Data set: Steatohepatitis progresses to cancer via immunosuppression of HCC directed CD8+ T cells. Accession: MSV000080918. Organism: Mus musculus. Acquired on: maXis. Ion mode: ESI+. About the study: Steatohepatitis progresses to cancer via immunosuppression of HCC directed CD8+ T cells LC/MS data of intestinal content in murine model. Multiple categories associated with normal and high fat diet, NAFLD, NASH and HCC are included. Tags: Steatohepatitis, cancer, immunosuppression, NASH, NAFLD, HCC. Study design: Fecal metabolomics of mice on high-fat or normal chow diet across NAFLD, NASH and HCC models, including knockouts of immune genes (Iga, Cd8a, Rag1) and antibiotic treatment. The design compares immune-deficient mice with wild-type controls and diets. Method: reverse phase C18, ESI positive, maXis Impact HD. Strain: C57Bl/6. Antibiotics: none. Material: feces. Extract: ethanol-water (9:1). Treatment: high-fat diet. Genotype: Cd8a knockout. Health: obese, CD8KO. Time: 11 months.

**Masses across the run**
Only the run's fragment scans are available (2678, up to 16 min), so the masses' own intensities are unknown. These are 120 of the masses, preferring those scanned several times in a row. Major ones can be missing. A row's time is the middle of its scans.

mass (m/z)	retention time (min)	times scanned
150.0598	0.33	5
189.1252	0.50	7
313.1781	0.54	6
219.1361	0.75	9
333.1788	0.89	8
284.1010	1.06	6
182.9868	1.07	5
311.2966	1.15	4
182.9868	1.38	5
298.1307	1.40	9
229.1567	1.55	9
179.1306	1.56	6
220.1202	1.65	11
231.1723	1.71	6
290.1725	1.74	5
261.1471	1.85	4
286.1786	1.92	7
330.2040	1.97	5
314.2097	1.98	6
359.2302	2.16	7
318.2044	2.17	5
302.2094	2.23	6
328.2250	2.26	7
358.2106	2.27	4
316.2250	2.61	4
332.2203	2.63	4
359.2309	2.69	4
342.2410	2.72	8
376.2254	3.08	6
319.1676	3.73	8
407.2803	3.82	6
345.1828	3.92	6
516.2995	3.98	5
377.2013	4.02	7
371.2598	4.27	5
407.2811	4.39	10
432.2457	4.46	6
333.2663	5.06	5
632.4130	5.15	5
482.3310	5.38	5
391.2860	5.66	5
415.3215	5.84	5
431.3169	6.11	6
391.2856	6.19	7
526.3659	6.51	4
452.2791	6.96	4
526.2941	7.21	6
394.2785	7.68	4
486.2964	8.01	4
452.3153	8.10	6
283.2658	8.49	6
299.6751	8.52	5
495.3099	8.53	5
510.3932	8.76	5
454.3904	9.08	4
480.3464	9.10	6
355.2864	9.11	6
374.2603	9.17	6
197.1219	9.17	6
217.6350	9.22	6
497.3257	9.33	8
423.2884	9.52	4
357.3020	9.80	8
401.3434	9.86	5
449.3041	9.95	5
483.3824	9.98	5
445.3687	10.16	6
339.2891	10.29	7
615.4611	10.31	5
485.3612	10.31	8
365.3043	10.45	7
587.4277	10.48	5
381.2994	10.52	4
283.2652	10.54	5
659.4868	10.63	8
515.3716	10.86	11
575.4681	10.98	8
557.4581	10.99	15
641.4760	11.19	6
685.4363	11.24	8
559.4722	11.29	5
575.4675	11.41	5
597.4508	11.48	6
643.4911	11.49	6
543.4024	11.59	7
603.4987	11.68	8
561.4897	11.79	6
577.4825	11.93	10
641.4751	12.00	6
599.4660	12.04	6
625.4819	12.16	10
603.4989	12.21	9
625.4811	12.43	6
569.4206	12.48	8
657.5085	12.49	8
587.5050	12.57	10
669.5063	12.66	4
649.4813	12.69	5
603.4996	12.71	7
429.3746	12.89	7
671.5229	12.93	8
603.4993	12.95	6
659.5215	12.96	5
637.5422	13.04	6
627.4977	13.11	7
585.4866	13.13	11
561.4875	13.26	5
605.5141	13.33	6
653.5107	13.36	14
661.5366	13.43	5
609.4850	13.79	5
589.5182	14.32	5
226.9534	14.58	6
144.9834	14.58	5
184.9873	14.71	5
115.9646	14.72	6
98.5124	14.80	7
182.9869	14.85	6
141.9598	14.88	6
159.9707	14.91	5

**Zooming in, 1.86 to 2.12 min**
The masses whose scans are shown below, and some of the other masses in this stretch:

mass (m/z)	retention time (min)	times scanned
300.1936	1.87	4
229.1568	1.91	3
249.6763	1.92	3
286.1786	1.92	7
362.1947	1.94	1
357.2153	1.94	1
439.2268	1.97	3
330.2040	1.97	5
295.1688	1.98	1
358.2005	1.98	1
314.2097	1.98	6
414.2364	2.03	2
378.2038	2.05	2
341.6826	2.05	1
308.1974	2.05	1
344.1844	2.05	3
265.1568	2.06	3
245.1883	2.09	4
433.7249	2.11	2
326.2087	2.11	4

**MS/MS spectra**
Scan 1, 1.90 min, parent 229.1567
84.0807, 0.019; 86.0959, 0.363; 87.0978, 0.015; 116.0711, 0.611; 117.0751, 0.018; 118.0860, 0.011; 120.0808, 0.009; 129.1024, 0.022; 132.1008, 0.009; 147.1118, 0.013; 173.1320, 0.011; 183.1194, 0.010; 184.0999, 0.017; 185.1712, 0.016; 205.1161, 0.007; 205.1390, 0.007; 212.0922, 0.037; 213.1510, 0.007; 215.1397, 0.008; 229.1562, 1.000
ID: Fragments: 116.0711 C5H10NO2+, 86.0959 C5H12N+. Tentatively H-Ile-Pro-OH, CCC(C)C(N)C(=O)N1CCCC1C(=O)O or a related isomer (C11H20N2O3, [M+H]+).
Possible structures for C11H20N2O3 [M+H]+ (probability): H-Ile-Pro-OH, CCC(C)C(N)C(=O)N1CCCC1C(=O)O 0.09; Leucylproline, CC(C)CC(N)C(=O)N1CCCC1C(=O)O 0.09; other 0.82

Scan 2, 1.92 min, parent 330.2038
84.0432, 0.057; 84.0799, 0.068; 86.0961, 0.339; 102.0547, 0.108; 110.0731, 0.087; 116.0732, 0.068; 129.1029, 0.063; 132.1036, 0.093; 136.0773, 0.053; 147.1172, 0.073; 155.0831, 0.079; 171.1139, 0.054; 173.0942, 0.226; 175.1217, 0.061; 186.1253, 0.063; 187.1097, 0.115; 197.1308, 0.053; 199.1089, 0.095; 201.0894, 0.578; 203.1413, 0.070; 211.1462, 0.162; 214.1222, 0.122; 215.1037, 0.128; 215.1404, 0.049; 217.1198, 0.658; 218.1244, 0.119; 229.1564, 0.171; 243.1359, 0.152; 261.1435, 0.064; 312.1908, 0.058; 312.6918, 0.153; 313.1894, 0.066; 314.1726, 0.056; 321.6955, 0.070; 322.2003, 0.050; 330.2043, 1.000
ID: Peaks explained: 217.1198 C9H17N2O4+, 201.0894 C8H13N2O4+. Ion C15H28N3O5+, likely [M+H]+ of C15H27N3O5; structure open.

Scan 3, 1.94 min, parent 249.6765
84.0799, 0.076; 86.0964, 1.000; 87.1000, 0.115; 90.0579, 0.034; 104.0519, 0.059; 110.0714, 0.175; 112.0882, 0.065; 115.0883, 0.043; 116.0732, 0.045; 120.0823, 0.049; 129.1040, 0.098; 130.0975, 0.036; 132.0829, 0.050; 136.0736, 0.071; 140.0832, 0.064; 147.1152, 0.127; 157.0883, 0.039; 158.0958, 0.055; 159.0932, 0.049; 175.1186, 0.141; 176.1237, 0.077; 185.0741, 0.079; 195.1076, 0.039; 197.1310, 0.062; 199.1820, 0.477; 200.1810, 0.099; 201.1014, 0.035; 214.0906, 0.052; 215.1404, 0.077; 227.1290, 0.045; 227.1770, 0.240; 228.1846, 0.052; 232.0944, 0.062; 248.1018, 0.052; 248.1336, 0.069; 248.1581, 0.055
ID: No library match. Formula: undetermined.

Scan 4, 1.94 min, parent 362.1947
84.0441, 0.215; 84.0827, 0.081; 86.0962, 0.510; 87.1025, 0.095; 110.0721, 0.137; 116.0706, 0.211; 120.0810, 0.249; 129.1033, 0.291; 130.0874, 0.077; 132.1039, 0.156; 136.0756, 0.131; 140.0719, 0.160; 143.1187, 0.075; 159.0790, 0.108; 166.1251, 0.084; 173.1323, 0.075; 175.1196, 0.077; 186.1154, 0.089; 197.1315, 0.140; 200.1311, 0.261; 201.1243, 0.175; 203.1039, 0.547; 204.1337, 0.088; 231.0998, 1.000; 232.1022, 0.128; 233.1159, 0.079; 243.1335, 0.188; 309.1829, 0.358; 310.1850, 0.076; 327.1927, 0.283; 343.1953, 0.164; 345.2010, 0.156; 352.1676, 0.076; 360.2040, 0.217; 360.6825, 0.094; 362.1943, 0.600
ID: Assigned product ions: 231.0998 C9H15N2O5+, 203.1039 C8H15N2O4+. Ion C15H28N3O7+, likely [M+H]+ of C15H27N3O7; structure open.

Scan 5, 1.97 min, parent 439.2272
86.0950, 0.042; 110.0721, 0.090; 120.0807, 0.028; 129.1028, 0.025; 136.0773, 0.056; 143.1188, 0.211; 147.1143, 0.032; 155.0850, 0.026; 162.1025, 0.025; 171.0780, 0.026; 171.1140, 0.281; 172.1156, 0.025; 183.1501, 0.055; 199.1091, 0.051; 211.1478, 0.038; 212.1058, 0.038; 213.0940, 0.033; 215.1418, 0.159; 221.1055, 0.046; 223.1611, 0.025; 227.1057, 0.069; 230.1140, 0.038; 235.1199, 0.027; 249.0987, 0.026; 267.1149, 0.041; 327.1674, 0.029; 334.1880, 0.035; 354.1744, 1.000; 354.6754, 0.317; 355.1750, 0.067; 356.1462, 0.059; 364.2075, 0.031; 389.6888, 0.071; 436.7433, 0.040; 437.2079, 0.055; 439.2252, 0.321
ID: Best ion formula, uncertain: C17H32N6NaO6+. This ion alone may not settle the call.

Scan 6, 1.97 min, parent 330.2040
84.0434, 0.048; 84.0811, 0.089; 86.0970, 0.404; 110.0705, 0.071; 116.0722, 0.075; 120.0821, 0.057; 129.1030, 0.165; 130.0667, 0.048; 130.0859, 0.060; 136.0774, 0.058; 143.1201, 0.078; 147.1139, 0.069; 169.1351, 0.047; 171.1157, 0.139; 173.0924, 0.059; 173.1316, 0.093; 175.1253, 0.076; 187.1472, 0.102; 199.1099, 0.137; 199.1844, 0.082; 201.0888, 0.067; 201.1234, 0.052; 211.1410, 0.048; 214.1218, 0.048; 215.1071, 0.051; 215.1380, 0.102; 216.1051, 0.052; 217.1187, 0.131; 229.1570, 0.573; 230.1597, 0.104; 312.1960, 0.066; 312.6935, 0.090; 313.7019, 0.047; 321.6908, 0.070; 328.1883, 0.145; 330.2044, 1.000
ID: Fragment formulas: 229.1570 C11H21N2O3+, 129.1030 C6H13N2O+, 86.0970 C5H12N+. Best ion formula, uncertain: C15H28N3O5+.

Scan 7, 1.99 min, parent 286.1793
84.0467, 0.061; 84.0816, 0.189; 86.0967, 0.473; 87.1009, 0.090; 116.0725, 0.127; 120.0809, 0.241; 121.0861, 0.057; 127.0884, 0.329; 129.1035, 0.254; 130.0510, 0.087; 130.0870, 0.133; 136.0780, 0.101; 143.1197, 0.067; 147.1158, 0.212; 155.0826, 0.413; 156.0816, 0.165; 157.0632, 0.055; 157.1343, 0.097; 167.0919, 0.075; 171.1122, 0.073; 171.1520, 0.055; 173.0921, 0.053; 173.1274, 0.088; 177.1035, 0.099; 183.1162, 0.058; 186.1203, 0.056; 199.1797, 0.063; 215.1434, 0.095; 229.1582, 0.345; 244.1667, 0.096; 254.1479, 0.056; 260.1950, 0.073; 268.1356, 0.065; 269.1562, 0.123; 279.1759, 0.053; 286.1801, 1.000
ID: Ion C13H24N3O4+, likely [M+H]+ of C13H23N3O4; structure open. This scan alone may not settle the call.

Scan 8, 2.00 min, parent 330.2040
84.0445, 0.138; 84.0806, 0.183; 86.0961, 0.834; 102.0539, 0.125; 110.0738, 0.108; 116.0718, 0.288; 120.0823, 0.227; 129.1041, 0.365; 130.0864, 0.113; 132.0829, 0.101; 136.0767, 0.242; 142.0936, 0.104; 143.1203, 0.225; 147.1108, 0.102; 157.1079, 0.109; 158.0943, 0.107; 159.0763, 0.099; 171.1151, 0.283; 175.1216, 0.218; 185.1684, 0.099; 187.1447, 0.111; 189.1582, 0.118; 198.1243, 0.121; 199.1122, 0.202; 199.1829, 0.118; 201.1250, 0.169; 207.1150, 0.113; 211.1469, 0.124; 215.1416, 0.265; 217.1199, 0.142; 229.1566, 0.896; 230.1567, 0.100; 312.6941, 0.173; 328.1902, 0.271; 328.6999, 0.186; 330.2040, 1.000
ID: Assigned ions: 229.1566 C11H21N2O3+, 129.1041 C6H13N2O+, 116.0718 C5H10NO2+, 86.0961 C5H12N+. Best ion formula, uncertain: C15H28N3O5+.

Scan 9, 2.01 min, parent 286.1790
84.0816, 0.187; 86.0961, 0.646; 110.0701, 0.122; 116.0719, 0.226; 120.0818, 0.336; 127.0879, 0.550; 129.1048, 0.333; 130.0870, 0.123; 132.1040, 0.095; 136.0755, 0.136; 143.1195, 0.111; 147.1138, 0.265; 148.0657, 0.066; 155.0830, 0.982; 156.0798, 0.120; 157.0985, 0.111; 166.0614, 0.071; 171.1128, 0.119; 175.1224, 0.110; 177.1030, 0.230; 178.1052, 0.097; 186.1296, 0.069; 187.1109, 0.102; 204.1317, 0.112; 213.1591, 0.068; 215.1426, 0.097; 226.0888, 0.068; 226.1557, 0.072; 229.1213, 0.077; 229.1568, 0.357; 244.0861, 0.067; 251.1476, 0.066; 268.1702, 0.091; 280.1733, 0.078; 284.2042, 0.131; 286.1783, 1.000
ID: Ion C13H24N3O4+, likely [M+H]+ of C13H23N3O4; structure open. This scan alone may not settle the call.

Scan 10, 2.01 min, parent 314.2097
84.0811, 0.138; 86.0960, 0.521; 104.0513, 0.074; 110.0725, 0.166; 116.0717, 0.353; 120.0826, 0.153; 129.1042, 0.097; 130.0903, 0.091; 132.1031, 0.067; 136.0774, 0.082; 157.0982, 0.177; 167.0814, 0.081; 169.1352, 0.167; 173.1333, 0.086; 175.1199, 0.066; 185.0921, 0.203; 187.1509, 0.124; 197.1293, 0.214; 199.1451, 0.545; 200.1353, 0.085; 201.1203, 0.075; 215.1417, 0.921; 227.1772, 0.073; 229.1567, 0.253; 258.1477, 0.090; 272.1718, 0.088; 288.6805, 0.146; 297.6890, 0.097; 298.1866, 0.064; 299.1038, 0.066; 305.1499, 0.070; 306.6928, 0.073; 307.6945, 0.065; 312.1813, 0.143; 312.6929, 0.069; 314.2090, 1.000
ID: Best ion formula, uncertain: C15H28N3O4+. This scan alone may not settle the call.

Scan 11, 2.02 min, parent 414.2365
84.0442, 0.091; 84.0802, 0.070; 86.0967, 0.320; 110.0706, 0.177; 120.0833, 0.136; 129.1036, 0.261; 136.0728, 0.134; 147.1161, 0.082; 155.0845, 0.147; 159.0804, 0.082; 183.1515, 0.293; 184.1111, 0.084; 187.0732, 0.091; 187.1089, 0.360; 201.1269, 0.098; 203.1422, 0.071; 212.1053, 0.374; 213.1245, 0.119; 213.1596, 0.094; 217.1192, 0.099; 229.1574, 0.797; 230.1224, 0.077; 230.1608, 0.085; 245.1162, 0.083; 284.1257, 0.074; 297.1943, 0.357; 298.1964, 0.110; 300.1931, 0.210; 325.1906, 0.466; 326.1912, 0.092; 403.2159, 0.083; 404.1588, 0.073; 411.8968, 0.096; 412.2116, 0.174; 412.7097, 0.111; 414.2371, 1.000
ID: Ion C18H32N5O6+, likely [M+H]+ of C18H31N5O6; structure open. Likely class: Polypeptides. This scan alone may not settle the call.

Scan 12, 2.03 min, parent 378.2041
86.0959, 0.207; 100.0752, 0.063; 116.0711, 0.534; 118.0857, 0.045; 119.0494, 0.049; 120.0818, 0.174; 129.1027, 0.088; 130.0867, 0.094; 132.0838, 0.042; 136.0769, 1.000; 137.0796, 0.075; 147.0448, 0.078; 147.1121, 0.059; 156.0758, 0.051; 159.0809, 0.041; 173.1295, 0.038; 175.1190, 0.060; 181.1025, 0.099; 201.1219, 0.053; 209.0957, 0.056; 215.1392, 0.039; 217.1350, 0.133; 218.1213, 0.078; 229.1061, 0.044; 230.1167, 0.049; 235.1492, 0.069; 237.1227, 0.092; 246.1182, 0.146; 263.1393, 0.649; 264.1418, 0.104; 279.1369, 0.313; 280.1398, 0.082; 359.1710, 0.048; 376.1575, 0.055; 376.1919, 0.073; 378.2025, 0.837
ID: Peaks explained: 263.1393 C14H19N2O3+, 136.0769 C8H10NO+, 116.0711 C5H10NO2+. Tentatively Val-Tyr-Pro, CC(C)C(N)C(=O)NC(Cc1ccc(O)cc1)C(=O)N1CCCC1C(=O)O or a related isomer (C19H27N3O5, [M+H]+).
Possible structures for C19H27N3O5 [M+H]+ (probability): Val-Tyr-Pro, CC(C)C(N)C(=O)NC(Cc1ccc(O)cc1)C(=O)N1CCCC1C(=O)O 0.13; Tyr-Val-Pro, CC(C)C(NC(=O)C(N)Cc1ccc(O)cc1)C(=O)N1CCCC1C(=O)O 0.04; other 0.83

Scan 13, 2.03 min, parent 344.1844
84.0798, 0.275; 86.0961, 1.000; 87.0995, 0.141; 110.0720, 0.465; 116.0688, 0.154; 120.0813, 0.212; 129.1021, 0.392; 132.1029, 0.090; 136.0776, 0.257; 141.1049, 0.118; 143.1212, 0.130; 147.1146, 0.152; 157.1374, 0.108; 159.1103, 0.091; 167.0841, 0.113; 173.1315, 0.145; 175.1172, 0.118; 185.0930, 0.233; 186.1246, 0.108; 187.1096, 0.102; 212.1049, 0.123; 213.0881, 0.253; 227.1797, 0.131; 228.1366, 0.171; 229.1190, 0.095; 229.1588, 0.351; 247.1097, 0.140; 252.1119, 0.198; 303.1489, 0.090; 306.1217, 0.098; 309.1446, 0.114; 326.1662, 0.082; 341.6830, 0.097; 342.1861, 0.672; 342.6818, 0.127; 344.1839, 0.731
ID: Best ion formula, uncertain: C15H26N3O6+. This scan alone may not settle the call.

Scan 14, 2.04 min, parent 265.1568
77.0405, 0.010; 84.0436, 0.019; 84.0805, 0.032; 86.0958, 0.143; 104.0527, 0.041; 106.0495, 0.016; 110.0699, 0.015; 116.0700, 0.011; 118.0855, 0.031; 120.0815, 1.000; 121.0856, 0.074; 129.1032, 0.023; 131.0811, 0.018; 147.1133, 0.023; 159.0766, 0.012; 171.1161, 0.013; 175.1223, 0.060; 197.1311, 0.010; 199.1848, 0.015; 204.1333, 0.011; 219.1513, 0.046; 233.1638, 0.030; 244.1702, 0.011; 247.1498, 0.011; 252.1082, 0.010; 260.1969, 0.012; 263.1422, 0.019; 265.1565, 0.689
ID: The precursor loses CH2O2 (formic acid (or H2O + CO)) to 219.1513. Diagnostic: 120.0815 phenylalanine immonium. [M+H]+ of C14H20N2O3. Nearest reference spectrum Phenylalanylvaline, OC(=O)C(NC(=O)C(N)Cc1ccccc1)C(C)C; the fit is partial, so an isomer is as likely.

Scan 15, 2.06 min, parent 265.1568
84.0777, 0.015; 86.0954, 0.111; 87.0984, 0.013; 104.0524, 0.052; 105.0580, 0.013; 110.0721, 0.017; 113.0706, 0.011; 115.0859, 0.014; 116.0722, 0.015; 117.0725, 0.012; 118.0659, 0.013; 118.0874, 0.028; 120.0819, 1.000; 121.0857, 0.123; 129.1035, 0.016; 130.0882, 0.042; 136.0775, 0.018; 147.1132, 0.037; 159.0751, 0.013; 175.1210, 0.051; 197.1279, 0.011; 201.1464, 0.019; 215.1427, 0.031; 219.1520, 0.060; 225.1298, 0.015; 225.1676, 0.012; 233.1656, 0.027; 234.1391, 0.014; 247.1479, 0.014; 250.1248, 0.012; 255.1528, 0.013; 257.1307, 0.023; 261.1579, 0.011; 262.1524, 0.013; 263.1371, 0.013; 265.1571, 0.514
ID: Fragments: 219.1520 C13H19N2O+, 120.0819 C8H10N+, 86.0954 C5H12N+. [M+H]+ of C14H20N2O3; probably Phenylalanylvaline, CC(C)C(NC(=O)C(N)Cc1ccccc1)C(=O)O or a near isomer.

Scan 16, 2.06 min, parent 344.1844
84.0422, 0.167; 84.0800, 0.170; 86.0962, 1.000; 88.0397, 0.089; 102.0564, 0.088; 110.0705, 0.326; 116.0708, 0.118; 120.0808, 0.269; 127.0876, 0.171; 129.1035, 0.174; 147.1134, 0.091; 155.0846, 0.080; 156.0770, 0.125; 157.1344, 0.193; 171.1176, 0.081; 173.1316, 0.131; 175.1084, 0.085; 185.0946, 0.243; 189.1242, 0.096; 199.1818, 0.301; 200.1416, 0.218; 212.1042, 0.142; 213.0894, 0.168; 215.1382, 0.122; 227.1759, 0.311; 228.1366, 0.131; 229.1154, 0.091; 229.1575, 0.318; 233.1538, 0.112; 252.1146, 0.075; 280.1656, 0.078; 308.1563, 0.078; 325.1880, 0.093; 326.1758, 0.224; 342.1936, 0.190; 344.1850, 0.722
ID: Best ion formula, uncertain: C15H26N3O6+. This scan alone may not settle the call.

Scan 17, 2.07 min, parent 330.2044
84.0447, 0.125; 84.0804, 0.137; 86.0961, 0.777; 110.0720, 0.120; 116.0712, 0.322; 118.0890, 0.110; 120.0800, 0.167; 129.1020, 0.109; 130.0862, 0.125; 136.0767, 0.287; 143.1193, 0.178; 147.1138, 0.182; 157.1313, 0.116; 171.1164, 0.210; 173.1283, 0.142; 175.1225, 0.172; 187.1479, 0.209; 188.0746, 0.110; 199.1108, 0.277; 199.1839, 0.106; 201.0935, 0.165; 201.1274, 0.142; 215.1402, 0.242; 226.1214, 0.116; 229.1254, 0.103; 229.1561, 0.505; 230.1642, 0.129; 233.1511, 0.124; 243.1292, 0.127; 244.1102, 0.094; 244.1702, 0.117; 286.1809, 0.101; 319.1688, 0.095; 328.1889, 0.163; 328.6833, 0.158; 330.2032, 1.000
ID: Ion C15H28N3O5+, likely [M+H]+ of C15H27N3O5; structure open. This scan alone may not settle the call.
Possible structures for C15H27N3O5 [M+H]+ (probability): Thr-Ile-Pro, CCC(C)C(NC(=O)C(N)C(C)O)C(=O)N1CCCC1C(=O)O 0.06; Thr-Leu-Pro, CC(C)CC(NC(=O)C(N)C(C)O)C(=O)N1CCCC1C(=O)O 0.04; Ile-Thr-Pro, CCC(C)C(N)C(=O)NC(C(=O)N1CCCC1C(=O)O)C(C)O 0.04; Leu-Thr-Pro, CC(C)CC(N)C(=O)NC(C(=O)N1CCCC1C(=O)O)C(C)O 0.03; other 0.83

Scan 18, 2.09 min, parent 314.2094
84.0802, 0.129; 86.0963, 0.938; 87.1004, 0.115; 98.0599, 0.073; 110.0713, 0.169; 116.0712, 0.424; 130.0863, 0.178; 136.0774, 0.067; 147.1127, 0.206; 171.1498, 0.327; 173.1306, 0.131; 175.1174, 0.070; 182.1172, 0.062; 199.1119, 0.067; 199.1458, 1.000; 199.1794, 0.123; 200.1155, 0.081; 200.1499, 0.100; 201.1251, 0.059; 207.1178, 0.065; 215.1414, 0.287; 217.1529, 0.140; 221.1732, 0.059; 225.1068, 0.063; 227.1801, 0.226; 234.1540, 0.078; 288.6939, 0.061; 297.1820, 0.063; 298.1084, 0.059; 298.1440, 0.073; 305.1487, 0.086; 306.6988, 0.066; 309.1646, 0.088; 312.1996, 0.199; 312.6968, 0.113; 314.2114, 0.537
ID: Assigned product ions: 215.1414 C10H19N2O3+, 199.1458 C10H19N2O2+, 171.1498 C9H19N2O+, 147.1127 C6H15N2O2+, 116.0712 C5H10NO2+, 86.0963 C5H12N+. Ion C15H28N3O4+, likely [M+H]+ of C15H27N3O4; structure open.

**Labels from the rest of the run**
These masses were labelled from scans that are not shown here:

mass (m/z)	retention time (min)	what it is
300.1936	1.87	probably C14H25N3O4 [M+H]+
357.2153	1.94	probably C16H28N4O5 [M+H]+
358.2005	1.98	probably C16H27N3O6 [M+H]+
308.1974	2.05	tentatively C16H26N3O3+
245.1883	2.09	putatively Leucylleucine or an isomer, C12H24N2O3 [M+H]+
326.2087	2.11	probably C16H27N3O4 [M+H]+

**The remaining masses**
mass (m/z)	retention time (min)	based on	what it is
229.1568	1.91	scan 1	tentatively H-Ile-Pro-OH or an isomer, C11H20N2O3 [M+H]+
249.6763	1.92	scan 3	unlabelled
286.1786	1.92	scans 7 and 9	probably C13H23N3O4 [M+H]+
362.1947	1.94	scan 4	probably C15H27N3O7 [M+H]+
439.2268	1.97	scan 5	tentatively C17H32N6NaO6+
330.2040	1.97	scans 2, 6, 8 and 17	probably C15H27N3O5 [M+H]+
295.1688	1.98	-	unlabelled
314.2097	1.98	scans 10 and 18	probably C15H27N3O4 [M+H]+
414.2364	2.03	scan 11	probably C18H31N5O6 [M+H]+
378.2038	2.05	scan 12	tentatively Val-Tyr-Pro or an isomer, C19H27N3O5 [M+H]+
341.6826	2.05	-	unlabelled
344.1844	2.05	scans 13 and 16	tentatively C15H26N3O6+
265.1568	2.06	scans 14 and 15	likely Phenylalanylvaline or an isomer, C14H20N2O3 [M+H]+
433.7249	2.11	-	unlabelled